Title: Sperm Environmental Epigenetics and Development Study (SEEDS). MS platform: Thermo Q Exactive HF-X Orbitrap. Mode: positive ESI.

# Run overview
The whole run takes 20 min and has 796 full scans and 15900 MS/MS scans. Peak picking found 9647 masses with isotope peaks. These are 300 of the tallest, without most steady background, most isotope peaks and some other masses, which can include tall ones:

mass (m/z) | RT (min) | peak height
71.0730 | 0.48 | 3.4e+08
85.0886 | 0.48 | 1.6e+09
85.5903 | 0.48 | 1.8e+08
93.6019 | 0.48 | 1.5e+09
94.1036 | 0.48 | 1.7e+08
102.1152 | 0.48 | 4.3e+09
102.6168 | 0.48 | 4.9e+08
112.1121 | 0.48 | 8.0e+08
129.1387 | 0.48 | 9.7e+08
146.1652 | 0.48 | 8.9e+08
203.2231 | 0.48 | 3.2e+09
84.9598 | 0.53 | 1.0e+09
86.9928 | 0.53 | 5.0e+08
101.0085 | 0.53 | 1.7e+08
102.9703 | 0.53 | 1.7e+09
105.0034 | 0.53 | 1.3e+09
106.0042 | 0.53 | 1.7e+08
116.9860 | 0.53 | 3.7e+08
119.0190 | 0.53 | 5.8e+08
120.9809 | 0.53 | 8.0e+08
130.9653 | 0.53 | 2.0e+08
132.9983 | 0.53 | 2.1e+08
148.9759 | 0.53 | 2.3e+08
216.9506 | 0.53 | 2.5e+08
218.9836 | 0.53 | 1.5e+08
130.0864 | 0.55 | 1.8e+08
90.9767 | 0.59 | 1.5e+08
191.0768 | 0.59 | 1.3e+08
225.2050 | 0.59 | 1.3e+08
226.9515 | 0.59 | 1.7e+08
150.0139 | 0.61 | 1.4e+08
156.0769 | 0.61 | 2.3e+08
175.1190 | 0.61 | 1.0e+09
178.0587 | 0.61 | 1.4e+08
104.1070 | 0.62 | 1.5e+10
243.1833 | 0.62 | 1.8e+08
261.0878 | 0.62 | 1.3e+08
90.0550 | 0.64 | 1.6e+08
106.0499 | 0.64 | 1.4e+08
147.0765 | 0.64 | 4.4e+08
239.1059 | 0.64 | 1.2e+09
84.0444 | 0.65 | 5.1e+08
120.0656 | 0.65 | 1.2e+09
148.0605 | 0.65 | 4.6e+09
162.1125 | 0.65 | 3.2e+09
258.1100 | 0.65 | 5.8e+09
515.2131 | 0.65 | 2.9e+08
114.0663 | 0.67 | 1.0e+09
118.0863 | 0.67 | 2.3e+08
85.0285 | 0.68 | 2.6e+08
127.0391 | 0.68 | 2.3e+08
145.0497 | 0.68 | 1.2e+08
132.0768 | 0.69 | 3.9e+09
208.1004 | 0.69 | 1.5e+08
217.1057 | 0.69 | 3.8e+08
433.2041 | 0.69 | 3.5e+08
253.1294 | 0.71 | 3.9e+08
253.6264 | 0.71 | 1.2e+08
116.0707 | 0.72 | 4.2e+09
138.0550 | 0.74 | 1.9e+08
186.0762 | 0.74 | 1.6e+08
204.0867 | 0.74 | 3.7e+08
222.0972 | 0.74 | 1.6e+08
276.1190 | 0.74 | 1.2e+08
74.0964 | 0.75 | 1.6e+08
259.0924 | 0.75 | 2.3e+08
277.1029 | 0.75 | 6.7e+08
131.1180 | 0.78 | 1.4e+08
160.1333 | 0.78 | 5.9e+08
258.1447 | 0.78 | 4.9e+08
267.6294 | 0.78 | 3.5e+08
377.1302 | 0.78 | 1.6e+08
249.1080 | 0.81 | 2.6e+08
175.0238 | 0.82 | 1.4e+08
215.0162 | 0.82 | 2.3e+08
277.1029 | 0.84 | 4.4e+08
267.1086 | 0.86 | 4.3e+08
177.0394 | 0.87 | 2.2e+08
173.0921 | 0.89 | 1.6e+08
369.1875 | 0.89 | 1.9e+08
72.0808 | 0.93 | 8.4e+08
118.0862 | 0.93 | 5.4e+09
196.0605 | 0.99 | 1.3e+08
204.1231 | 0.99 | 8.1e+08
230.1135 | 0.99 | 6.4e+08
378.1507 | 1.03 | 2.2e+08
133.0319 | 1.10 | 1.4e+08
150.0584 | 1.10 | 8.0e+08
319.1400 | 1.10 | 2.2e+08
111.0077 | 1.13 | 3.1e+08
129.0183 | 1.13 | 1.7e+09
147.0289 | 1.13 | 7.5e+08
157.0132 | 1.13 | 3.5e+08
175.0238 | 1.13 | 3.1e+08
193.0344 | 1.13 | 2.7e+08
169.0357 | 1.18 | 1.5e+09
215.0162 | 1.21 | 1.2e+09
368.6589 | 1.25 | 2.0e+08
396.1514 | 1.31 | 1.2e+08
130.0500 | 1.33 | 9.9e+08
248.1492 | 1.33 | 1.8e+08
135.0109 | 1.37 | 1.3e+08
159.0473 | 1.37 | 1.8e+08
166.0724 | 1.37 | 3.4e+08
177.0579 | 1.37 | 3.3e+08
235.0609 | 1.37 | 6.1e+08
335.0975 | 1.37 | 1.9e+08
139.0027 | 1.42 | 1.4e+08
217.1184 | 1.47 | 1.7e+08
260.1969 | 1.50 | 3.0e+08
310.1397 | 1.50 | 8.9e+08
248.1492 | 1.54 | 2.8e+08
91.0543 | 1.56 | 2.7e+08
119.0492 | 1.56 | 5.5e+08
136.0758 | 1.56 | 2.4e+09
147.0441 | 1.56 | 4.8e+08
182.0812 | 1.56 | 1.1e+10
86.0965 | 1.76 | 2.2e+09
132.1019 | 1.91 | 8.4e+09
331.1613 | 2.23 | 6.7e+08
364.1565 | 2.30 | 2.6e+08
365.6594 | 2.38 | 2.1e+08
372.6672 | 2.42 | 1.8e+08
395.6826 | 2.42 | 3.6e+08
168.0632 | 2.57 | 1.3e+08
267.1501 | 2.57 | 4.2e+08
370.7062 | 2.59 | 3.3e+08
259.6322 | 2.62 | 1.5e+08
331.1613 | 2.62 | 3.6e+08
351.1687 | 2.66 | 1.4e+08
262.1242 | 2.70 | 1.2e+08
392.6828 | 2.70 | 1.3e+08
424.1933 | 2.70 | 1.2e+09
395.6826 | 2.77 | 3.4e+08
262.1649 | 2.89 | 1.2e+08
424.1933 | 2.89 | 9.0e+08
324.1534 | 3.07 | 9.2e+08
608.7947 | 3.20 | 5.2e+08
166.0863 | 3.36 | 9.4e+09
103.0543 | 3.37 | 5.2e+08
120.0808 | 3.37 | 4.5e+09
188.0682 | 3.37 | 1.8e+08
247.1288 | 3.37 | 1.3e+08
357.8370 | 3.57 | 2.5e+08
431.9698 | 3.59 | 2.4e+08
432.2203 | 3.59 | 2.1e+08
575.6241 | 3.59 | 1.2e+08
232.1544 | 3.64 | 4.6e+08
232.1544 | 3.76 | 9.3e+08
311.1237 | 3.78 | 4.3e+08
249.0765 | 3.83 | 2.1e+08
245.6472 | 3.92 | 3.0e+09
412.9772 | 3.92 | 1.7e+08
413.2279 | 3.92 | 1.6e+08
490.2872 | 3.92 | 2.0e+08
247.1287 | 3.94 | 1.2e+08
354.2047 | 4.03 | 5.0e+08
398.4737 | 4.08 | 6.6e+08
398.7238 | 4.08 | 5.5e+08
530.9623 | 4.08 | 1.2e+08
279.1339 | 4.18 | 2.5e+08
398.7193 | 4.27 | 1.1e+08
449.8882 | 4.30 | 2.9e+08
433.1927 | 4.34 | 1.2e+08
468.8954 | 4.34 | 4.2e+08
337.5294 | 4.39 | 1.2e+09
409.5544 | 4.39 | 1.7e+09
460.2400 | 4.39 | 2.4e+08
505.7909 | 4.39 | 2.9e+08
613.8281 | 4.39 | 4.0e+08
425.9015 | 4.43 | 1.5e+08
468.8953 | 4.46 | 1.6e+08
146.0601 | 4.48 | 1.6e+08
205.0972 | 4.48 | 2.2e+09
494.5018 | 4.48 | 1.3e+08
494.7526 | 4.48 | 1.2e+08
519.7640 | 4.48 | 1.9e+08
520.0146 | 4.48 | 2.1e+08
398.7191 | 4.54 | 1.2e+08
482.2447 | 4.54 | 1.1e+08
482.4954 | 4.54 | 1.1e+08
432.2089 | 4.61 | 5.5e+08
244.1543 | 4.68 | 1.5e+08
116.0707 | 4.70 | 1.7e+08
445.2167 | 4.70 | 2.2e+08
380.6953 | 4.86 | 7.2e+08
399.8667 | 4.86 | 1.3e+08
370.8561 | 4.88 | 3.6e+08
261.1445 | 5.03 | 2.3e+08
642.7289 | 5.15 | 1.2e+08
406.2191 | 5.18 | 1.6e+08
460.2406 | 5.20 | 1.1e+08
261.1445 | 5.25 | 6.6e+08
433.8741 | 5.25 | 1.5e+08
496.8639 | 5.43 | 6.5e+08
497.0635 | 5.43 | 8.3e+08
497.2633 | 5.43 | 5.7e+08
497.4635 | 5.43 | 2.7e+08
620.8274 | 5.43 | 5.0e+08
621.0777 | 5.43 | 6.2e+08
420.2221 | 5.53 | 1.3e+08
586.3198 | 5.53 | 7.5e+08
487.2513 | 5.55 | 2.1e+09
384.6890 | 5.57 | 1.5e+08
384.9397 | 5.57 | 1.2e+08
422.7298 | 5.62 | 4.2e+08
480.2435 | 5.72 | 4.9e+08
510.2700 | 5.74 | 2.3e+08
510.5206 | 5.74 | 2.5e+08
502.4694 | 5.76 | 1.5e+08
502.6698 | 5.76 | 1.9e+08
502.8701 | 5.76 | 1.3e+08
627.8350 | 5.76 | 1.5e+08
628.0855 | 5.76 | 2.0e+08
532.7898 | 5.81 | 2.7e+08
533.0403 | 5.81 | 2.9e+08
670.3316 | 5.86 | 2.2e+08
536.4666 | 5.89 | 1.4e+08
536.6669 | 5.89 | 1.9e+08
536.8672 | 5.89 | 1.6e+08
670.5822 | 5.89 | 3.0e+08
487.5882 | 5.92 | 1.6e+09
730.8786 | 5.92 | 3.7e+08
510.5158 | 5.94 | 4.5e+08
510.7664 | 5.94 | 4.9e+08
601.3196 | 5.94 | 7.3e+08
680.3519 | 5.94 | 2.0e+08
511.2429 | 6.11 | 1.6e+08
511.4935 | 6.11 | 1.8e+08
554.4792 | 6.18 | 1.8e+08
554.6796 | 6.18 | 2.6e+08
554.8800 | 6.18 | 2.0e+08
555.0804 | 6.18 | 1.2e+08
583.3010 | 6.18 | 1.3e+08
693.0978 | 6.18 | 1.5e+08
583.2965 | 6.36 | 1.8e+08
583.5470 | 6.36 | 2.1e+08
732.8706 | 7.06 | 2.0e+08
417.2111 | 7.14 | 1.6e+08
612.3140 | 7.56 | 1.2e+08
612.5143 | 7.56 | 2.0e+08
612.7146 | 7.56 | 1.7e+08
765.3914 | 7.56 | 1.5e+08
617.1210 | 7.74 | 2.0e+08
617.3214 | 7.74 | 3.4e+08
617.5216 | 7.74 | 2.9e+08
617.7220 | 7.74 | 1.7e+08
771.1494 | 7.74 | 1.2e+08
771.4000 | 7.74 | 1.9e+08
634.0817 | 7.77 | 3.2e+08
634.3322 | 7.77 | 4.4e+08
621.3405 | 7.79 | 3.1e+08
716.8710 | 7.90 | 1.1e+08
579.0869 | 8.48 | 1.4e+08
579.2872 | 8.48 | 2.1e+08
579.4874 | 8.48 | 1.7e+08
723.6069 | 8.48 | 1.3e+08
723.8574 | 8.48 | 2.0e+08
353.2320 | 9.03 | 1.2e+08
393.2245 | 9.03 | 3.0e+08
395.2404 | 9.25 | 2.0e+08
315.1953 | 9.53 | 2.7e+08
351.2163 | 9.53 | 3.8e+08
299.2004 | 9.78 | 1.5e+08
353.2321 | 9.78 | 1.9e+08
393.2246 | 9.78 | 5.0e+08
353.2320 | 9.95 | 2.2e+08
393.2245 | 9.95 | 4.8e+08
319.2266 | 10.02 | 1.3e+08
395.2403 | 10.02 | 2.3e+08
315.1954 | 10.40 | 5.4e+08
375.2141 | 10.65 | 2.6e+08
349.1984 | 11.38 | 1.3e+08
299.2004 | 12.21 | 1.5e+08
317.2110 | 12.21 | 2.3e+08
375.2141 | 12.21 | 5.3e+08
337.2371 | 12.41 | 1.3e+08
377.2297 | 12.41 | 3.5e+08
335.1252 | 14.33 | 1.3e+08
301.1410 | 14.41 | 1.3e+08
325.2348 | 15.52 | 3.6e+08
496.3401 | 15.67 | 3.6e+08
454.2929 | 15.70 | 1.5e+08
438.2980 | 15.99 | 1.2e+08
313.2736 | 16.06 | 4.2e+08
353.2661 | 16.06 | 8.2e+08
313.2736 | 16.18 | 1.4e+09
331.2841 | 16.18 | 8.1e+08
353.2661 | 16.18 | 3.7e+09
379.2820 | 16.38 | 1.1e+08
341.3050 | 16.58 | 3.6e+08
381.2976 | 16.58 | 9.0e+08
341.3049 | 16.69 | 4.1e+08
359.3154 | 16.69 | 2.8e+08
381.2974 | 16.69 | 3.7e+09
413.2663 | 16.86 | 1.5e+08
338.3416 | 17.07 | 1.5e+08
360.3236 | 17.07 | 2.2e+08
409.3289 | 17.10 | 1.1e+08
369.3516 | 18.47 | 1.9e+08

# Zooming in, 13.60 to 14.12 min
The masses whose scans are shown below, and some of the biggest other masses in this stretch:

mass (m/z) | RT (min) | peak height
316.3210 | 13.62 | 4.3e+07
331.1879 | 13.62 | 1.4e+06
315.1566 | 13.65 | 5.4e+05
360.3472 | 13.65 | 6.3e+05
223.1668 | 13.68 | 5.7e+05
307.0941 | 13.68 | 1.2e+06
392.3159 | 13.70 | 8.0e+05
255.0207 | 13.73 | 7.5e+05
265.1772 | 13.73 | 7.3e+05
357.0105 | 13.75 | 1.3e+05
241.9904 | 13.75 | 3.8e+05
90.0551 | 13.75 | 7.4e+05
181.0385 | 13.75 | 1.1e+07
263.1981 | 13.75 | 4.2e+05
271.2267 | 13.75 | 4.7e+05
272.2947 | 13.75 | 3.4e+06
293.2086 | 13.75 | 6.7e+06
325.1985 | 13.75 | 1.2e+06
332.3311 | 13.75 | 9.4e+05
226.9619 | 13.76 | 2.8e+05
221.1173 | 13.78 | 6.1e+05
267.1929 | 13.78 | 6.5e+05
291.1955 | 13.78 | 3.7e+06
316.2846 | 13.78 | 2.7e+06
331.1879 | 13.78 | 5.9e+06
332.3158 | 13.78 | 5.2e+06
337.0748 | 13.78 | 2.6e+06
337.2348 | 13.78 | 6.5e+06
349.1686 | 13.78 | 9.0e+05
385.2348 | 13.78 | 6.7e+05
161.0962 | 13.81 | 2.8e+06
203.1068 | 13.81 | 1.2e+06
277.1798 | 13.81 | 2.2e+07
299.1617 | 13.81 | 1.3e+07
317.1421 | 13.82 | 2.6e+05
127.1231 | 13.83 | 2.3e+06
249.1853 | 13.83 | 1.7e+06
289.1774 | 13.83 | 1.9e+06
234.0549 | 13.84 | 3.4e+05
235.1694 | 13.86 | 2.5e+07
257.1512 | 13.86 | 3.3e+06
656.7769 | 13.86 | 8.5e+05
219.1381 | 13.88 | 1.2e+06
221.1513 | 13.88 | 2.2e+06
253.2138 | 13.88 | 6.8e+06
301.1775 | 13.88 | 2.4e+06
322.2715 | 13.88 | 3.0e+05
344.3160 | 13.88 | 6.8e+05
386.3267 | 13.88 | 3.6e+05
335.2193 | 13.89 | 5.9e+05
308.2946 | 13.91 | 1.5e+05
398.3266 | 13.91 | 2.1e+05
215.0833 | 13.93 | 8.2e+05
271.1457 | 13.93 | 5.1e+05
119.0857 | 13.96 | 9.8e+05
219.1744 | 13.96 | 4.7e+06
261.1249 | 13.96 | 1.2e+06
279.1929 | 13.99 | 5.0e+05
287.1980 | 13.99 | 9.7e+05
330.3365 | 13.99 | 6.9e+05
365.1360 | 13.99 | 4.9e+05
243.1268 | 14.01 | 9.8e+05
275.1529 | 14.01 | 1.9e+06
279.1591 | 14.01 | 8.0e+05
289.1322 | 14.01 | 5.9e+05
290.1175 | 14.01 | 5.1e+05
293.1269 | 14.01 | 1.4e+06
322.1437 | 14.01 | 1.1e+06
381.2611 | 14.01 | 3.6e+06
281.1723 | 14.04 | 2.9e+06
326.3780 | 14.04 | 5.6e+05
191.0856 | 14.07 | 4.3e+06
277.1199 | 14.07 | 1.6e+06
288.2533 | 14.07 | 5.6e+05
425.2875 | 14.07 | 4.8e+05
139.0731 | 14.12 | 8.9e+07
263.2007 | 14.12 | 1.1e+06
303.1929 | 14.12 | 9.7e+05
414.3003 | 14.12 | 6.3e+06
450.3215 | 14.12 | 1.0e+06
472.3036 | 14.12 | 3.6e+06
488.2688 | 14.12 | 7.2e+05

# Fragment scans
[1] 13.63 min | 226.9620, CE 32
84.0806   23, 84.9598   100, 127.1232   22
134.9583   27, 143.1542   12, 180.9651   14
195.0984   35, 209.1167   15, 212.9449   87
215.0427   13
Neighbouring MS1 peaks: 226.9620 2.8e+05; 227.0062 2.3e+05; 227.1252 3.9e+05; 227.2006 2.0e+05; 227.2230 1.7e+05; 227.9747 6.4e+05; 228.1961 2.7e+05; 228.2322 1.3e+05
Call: Formula: undetermined. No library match. The spectrum may be mixed.

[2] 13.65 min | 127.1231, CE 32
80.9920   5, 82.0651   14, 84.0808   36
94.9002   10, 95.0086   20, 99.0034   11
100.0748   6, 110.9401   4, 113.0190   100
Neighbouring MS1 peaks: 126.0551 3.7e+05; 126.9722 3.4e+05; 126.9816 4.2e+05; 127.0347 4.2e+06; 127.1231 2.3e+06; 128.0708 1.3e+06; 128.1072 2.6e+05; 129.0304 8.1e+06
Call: Best ion formula, uncertain: C7H15N2+. The call may need more than this one scan. Much of the strong signal is not assigned to this ion. The spectrum may be mixed.

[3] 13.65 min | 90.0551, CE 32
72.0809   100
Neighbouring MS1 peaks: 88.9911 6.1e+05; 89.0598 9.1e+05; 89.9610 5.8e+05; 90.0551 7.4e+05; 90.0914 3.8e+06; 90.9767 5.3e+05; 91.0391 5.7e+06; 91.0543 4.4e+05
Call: Best ion formula, uncertain: C3H8NO2+. Much of the strong signal is not assigned to this ion. The spectrum may be mixed.

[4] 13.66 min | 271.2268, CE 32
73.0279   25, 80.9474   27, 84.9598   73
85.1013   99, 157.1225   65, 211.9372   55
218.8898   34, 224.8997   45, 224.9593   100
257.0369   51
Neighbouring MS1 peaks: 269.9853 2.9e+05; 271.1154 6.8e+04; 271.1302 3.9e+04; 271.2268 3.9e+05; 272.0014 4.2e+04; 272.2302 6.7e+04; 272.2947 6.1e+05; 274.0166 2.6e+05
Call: Best ion formula, uncertain: C16H31O3+. This ion alone may not settle the call. Much of the strong signal is not assigned to this ion.

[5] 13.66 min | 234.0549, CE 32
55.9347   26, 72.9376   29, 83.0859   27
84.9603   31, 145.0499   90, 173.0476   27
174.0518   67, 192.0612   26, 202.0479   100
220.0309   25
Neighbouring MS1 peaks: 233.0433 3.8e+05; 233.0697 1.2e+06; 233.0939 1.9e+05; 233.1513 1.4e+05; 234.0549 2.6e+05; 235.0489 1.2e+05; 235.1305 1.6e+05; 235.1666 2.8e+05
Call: Small ions: 145.0499 C6H9O4+, 83.0859 C6H11+. Formula: undetermined. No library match. The spectrum may be mixed.

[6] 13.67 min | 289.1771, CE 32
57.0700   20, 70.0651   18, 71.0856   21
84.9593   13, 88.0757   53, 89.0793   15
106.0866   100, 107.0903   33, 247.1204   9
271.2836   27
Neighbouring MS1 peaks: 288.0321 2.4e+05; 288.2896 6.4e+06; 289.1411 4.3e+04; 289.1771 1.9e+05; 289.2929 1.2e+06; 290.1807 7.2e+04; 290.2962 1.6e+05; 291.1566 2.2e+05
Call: Small ions: 106.0866 C4H12NO2+, 88.0757 C4H10NO+, 71.0856 C5H11+, 70.0651 C4H8N+, 57.0700 C4H9+. Often a marker: 70.0651 (proline immonium); isomers are possible. Formula: undetermined. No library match. The spectrum may be mixed.

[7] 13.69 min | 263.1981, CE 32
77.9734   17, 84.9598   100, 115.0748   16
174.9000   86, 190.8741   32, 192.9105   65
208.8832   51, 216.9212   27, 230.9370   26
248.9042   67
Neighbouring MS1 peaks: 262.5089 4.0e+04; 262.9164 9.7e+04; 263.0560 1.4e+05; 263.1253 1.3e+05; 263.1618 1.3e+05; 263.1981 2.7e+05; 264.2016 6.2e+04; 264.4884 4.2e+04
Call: Reads as inorganic or metal-containing ion. (p = 0.80) The spectrum may be mixed.

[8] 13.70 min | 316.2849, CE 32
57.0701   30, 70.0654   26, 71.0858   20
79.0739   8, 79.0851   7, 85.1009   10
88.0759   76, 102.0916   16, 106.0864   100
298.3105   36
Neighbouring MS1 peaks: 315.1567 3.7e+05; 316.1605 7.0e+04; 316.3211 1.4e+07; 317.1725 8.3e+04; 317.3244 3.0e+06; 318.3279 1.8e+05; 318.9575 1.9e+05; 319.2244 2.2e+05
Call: Ion formula C18H38NO3+; adduct and structure open. (p = 1.00).
Fragment ions:
- 57.0701 = C4H9+
- 70.0654 = C4H8N+
- 71.0858 = C5H11+
- 85.1009 = C6H13+
- 88.0759 = C4H10NO+
- 102.0916 = C5H12NO+
- 106.0864 = C4H12NO2+
Structure candidates for C18H37NO3 [M+H]+, most likely first:
- 0.25 N,N-bis(2-hydroxyethyl)tetradecanamide, CCCCCCCCCCCCCC(=O)N(CCO)CCO
- 0.75 other

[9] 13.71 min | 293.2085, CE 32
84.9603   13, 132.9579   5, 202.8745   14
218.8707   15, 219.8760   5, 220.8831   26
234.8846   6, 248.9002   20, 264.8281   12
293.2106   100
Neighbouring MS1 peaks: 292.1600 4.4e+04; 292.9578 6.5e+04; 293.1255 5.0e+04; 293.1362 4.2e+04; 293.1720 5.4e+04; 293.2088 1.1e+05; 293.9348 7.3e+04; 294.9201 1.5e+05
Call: Reads as inorganic or metal-containing ion. (p = 0.80) The spectrum may be mixed.

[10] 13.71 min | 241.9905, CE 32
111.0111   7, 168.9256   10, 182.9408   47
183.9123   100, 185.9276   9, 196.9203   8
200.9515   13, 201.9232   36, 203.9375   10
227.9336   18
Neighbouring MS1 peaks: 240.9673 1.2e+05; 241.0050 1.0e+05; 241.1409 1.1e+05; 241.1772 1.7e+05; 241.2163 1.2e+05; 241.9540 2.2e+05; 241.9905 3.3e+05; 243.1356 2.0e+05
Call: Reads as inorganic or metal-containing ion. (p = 0.80)

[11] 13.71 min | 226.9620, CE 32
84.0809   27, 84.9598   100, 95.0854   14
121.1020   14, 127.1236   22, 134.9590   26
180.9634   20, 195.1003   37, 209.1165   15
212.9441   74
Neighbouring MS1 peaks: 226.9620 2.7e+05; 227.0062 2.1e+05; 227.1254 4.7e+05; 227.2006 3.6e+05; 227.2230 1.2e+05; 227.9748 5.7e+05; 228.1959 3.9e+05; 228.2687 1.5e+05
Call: Formula: undetermined. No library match. The spectrum may be mixed.

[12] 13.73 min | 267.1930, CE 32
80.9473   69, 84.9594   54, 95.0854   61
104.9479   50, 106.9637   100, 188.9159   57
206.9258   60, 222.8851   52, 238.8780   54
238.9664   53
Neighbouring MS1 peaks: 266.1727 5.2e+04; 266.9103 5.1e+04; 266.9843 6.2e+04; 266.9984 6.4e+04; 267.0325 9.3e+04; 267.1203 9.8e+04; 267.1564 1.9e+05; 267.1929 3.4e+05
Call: Reads as inorganic or metal-containing ion. (p = 0.80) The spectrum may be mixed.

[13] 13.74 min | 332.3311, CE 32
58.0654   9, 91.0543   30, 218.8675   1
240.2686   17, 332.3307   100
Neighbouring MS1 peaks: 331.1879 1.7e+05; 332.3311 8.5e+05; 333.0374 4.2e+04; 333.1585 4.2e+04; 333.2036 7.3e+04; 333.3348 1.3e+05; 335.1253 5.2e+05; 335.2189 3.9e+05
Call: Ion formula C23H42N+; adduct and structure open. (p = 1.00).
Fragment ions:
- 58.0654 = C3H8N+
- 91.0543 = C7H7+
- 240.2686 = C16H34N+
- 332.3307 = precursor

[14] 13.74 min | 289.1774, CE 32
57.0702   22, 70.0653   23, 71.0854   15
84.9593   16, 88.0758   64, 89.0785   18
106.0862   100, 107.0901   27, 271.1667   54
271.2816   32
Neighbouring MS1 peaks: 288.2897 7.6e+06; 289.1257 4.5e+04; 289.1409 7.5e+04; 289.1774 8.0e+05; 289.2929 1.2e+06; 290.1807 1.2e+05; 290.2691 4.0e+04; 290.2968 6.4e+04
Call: Mass differences fit H2O to 271.1667. Small ions: 106.0862 C4H12NO2+, 88.0758 C4H10NO+, 71.0854 C5H11+, 70.0653 C4H8N+, 57.0702 C4H9+. Often a marker: 70.0653 (proline immonium); isomers are possible. Formula: undetermined. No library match. The spectrum may be mixed.

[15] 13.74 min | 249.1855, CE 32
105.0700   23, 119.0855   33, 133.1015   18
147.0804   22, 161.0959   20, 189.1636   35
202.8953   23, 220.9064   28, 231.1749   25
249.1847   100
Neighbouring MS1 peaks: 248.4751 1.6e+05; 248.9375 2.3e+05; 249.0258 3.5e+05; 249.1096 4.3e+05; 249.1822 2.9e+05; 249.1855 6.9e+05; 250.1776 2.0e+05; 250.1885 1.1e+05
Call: Ion formula C16H25O2+; adduct and structure open. (p = 1.00).
Fragment ions:
- 105.0700 = C8H9+
- 119.0855 = C9H11+
- 133.1015 = C10H13+
- 147.0804 = C10H11O+
- 161.0959 = C11H13O+
- 189.1636 = C14H21+
- 231.1749 = C16H23O+
- 249.1847 = precursor

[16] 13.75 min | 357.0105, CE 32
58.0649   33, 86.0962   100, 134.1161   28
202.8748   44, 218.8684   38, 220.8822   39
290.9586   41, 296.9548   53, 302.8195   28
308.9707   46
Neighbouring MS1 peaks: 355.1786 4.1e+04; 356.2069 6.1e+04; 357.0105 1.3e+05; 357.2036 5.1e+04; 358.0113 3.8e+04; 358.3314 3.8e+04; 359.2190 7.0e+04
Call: Reads as inorganic or metal-containing ion. (p = 0.80)

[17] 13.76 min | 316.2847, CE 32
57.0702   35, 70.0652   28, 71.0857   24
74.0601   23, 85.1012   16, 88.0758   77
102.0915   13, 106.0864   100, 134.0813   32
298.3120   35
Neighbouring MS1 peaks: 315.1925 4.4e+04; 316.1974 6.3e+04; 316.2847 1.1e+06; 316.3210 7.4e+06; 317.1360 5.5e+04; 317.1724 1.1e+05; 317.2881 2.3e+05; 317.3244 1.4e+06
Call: Ion formula C18H38NO3+; adduct and structure open. (p = 1.00).
Fragment ions:
- 57.0702 = C4H9+
- 70.0652 = C4H8N+
- 71.0857 = C5H11+
- 74.0601 = C3H8NO+
- 85.1012 = C6H13+
- 88.0758 = C4H10NO+
- 102.0915 = C5H12NO+
- 106.0864 = C4H12NO2+
- 134.0813 = C5H12NO3+
Structure candidates for C18H37NO3 [M+H]+, most likely first:
- 0.25 N,N-bis(2-hydroxyethyl)tetradecanamide, CCCCCCCCCCCCCC(=O)N(CCO)CCO
- 0.75 other

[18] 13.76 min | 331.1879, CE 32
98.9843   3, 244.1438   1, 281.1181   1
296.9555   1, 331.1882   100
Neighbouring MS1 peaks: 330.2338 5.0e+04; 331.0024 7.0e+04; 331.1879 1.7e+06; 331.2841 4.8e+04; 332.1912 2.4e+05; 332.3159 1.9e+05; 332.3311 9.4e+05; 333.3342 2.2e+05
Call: Ion formula C18H28NaO4+; adduct and structure open. (p = 0.92).
Fragment ions:
- 244.1438 = C14H21NaO2+•
- 331.1882 = precursor

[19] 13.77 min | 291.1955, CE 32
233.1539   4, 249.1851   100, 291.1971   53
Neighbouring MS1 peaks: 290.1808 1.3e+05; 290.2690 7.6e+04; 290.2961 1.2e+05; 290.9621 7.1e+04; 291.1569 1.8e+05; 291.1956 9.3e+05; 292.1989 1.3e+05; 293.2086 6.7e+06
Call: Ion formula C18H27O3+; adduct and structure open. (p = 1.00).
Fragment ions:
- 233.1539 = C15H21O2+
- 249.1851 = C16H25O2+
- 291.1971 = precursor

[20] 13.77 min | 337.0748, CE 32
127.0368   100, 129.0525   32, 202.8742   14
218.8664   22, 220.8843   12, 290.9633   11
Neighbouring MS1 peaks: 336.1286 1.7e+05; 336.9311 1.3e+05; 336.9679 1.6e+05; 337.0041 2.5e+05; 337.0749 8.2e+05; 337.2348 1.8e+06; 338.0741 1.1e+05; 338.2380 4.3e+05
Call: Ranked ion formulas (unconfirmed): C10H18NaO11+ 0.09. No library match. The spectrum may be mixed.

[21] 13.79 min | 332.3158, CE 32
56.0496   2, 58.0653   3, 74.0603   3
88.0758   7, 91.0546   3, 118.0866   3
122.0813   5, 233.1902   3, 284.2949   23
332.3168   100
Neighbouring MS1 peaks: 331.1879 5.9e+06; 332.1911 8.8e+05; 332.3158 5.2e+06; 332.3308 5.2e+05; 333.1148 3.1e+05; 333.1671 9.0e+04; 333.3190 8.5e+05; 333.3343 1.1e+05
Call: Ion formula C19H42NO3+; adduct and structure open. (p = 0.97).
Fragment ions:
- 56.0496 = C3H6N+
- 58.0653 = C3H8N+
- 74.0603 = C3H8NO+
- 88.0758 = C4H10NO+
- 91.0546 = C7H7+
- 118.0866 = C5H12NO2+
- 122.0813 = C4H12NO3+
- 284.2949 = C18H38NO+
- 332.3168 = precursor

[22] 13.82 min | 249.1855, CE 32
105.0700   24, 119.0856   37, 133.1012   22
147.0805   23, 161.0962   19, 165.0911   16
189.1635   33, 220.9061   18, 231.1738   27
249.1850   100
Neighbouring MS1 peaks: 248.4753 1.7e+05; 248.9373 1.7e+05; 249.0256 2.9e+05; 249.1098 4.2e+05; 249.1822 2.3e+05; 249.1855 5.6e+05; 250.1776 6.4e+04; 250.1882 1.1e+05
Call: Ion formula C16H25O2+; adduct and structure open. (p = 1.00).
Fragment ions:
- 105.0700 = C8H9+
- 119.0856 = C9H11+
- 133.1012 = C10H13+
- 147.0805 = C10H11O+
- 161.0962 = C11H13O+
- 165.0911 = C10H13O2+
- 189.1635 = C14H21+
- 231.1738 = C16H23O+
- 249.1850 = precursor

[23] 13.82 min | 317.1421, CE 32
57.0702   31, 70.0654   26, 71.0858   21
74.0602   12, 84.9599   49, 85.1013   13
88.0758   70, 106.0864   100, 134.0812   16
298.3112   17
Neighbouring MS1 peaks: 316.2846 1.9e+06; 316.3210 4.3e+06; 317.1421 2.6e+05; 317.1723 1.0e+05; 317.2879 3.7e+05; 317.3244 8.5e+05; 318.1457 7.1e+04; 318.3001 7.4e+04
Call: Small ions: 134.0812 C5H12NO3+, 106.0864 C4H12NO2+, 88.0758 C4H10NO+, 85.1013 C6H13+, 74.0602 C3H8NO+, 71.0858 C5H11+, 70.0654 C4H8N+, 57.0702 C4H9+. Often a marker: 70.0654 (proline immonium); isomers are possible. Formula: undetermined. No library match. The spectrum may be mixed.

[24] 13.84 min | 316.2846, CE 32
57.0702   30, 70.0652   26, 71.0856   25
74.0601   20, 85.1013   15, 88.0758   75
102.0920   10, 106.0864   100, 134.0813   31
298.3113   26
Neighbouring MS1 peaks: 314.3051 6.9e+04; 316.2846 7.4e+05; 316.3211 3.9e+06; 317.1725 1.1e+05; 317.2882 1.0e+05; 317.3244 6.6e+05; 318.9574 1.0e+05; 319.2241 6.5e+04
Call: Ion formula C18H38NO3+; adduct and structure open. (p = 1.00).
Fragment ions:
- 57.0702 = C4H9+
- 70.0652 = C4H8N+
- 71.0856 = C5H11+
- 74.0601 = C3H8NO+
- 85.1013 = C6H13+
- 88.0758 = C4H10NO+
- 102.0920 = C5H12NO+
- 106.0864 = C4H12NO2+
- 134.0813 = C5H12NO3+
Structure candidates for C18H37NO3 [M+H]+, most likely first:
- 0.25 N,N-bis(2-hydroxyethyl)tetradecanamide, CCCCCCCCCCCCCC(=O)N(CCO)CCO
- 0.75 other

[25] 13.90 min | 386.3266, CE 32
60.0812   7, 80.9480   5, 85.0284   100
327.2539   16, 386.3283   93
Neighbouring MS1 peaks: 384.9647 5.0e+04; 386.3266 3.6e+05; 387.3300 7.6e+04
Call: Fragments are those of a acylcarnitine. Mass fits CAR 15:0, C22H43NO4, as [M+H]+. The spectrum gives chain length, not branching or attachment site.
Fragment ions:
- 60.0812 = C3H10N+
- 85.0284 = C4H5O2+
- 327.2539 = C19H35O4+
- 386.3283 = precursor

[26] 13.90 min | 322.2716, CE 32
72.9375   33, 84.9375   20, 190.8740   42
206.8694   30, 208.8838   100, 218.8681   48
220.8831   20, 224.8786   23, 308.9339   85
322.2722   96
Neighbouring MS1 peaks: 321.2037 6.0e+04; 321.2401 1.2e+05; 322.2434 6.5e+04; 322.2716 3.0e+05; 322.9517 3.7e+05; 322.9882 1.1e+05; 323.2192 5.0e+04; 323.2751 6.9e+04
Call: Ion formula C18H37NNaO2+; adduct and structure open. This ion alone may not settle the call. Much of the strong signal is not assigned to this ion. The spectrum may be mixed.

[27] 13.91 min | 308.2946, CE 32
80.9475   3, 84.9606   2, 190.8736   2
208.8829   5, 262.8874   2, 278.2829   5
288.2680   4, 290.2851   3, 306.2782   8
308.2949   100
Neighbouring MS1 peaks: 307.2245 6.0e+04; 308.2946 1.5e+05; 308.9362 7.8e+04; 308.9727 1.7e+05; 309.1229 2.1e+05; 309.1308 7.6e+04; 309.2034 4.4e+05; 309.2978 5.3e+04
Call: Best ion formula, uncertain: C20H38NO+. The spectrum may be mixed.

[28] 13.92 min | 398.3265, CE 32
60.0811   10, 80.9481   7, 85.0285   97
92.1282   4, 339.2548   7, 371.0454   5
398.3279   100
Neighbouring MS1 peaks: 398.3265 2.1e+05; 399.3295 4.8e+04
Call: Level 3: CAR 16:1 | C23H43NO4 | [M+H]+.
Fragment ions:
- 60.0811 = C3H10N+
- 85.0285 = C4H5O2+
- 398.3279 = precursor

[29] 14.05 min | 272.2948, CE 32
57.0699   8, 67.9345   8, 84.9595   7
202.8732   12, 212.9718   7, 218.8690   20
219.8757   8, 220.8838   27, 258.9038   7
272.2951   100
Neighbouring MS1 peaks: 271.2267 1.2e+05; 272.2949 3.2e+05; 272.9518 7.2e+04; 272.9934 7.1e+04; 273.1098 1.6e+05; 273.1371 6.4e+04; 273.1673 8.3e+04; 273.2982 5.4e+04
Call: Best ion formula, uncertain: C17H38NO+. The call may need more than this one scan.

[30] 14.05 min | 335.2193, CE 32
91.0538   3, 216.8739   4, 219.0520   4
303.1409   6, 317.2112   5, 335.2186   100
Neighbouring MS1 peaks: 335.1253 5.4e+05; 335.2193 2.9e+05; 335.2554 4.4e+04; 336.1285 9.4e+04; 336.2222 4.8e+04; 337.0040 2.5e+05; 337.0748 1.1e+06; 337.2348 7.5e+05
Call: Best ion formula, uncertain: C18H32NaO4+. A better scan would help confirm this. The spectrum may be mixed.

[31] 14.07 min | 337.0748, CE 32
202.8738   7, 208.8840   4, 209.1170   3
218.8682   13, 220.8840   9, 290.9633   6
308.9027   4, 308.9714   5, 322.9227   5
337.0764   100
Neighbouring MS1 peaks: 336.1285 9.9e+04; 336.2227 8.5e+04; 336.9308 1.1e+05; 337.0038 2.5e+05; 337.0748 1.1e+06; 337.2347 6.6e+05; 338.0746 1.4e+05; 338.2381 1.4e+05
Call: Reads as iron adduct ion (Fe2C9H27N3O3+). (p = 0.53) The spectrum may be mixed.

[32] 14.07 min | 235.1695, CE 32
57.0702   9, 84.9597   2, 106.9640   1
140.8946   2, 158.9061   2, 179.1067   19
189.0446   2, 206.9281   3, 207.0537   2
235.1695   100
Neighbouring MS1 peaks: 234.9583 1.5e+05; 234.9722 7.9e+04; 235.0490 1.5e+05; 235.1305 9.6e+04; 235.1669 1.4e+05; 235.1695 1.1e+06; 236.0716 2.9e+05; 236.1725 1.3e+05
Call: Ion formula C15H23O2+; adduct and structure open. A better scan would help confirm this. (p = 0.98).
Fragment ions:
- 57.0702 = C4H9+
- 179.1067 = C11H15O2+
- 235.1695 = precursor
Structure candidates for C15H22O2 [M+H]+, most likely first:
- 0.13 Petasol, C=C(C)C1CC2(C)C(=CC1=O)CCC(O)C2C
- 0.05 3,5-Ditert-butyl-4-hydroxybenzaldehyde, CC(C)(C)c1cc(C=O)cc(C(C)(C)C)c1O
- 0.82 other

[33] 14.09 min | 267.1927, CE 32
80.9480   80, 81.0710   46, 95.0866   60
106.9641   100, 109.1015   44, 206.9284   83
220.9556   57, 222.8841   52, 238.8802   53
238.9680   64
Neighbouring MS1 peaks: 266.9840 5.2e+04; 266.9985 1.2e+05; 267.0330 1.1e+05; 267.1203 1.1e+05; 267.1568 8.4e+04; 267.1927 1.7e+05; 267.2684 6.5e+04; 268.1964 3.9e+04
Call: Reads as inorganic or metal-containing ion. A better scan would help confirm this. (p = 0.78) The spectrum may be mixed.

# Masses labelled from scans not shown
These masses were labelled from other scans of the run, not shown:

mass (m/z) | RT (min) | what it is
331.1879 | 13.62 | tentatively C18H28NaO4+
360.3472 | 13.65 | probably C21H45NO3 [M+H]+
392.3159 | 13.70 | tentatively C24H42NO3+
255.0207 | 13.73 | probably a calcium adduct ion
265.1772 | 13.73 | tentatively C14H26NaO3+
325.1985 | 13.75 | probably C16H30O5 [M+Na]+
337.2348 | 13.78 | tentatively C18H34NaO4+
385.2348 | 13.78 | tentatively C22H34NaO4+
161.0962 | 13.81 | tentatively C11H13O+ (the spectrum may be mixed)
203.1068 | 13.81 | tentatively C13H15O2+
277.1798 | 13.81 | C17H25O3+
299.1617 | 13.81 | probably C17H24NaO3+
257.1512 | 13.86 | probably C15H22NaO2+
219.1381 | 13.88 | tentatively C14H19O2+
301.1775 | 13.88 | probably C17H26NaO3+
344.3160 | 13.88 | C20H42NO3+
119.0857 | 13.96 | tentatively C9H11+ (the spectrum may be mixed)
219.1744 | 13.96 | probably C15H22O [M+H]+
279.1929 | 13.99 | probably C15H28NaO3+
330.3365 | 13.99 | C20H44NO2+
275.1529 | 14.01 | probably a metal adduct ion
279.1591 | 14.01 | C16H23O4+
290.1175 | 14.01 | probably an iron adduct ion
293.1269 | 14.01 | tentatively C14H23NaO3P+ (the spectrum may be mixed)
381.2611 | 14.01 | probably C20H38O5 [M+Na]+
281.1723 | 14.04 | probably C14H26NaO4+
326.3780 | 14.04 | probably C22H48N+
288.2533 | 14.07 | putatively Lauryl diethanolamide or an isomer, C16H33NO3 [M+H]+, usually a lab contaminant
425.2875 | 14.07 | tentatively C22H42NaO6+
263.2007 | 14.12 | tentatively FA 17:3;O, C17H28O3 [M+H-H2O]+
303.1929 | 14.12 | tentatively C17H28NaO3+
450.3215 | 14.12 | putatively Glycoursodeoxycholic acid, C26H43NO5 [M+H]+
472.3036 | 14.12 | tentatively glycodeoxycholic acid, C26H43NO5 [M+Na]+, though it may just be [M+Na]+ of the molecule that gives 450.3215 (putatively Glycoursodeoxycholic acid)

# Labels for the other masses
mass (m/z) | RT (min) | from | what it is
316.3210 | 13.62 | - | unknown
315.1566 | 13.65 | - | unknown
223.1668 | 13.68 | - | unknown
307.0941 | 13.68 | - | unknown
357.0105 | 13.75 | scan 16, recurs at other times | probably an inorganic or metal-containing ion (perhaps background, or a peak's tail)
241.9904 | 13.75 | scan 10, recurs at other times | probably an inorganic or metal-containing ion (perhaps background, or a peak's tail)
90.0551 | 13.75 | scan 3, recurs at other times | tentatively C3H8NO2+ (the spectrum may be mixed) (perhaps background, or a peak's tail)
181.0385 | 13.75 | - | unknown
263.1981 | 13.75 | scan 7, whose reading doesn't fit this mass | unknown
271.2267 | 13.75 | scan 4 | tentatively C16H31O3+ (the spectrum may be mixed)
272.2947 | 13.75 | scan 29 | tentatively C17H38NO+
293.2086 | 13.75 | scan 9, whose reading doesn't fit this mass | unknown
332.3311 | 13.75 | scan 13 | C23H42N+
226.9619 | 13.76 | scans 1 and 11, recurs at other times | unknown (perhaps background, or a peak's tail)
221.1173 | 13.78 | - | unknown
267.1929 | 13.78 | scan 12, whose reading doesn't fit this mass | unknown
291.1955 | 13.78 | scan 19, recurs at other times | C18H27O3+ (perhaps background, or a peak's tail)
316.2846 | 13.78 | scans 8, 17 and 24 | C18H38NO3+
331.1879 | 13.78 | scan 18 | C18H28NaO4+
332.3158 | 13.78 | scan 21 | C19H42NO3+
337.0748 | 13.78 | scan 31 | probably an iron adduct ion
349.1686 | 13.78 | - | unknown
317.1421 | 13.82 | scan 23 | unknown
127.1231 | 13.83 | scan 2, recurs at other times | tentatively C7H15N2+ (the spectrum may be mixed) (perhaps background, or a peak's tail)
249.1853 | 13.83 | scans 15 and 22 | C16H25O2+
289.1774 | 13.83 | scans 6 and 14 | unknown
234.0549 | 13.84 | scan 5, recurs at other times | unknown (perhaps background, or a peak's tail)
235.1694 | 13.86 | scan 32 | probably C15H23O2+
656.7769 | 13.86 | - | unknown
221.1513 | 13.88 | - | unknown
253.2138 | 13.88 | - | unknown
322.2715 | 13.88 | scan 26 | probably C18H37NNaO2+ (the spectrum may be mixed)
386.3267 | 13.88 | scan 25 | CAR 15:0, C22H43NO4 [M+H]+
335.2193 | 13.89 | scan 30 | tentatively C18H32NaO4+ (the spectrum may be mixed)
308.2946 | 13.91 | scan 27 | tentatively C20H38NO+ (the spectrum may be mixed)
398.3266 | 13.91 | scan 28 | CAR 16:1, C23H43NO4 [M+H]+
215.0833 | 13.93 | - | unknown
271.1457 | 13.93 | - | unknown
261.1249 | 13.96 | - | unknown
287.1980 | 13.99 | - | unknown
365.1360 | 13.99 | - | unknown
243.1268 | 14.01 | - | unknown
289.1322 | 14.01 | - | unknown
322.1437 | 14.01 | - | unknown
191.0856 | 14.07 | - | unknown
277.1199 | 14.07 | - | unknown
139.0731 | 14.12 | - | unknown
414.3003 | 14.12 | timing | probably [M+H-2H2O]+ of the molecule that gives 450.3215 (putatively Glycoursodeoxycholic acid)
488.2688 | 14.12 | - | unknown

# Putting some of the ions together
- At 14.12 min, 2 masses probably come from one molecule, putatively Glycoursodeoxycholic acid (C26H43NO5): 450.3215 [M+H]+ and 414.3003 [M+H-2H2O]+.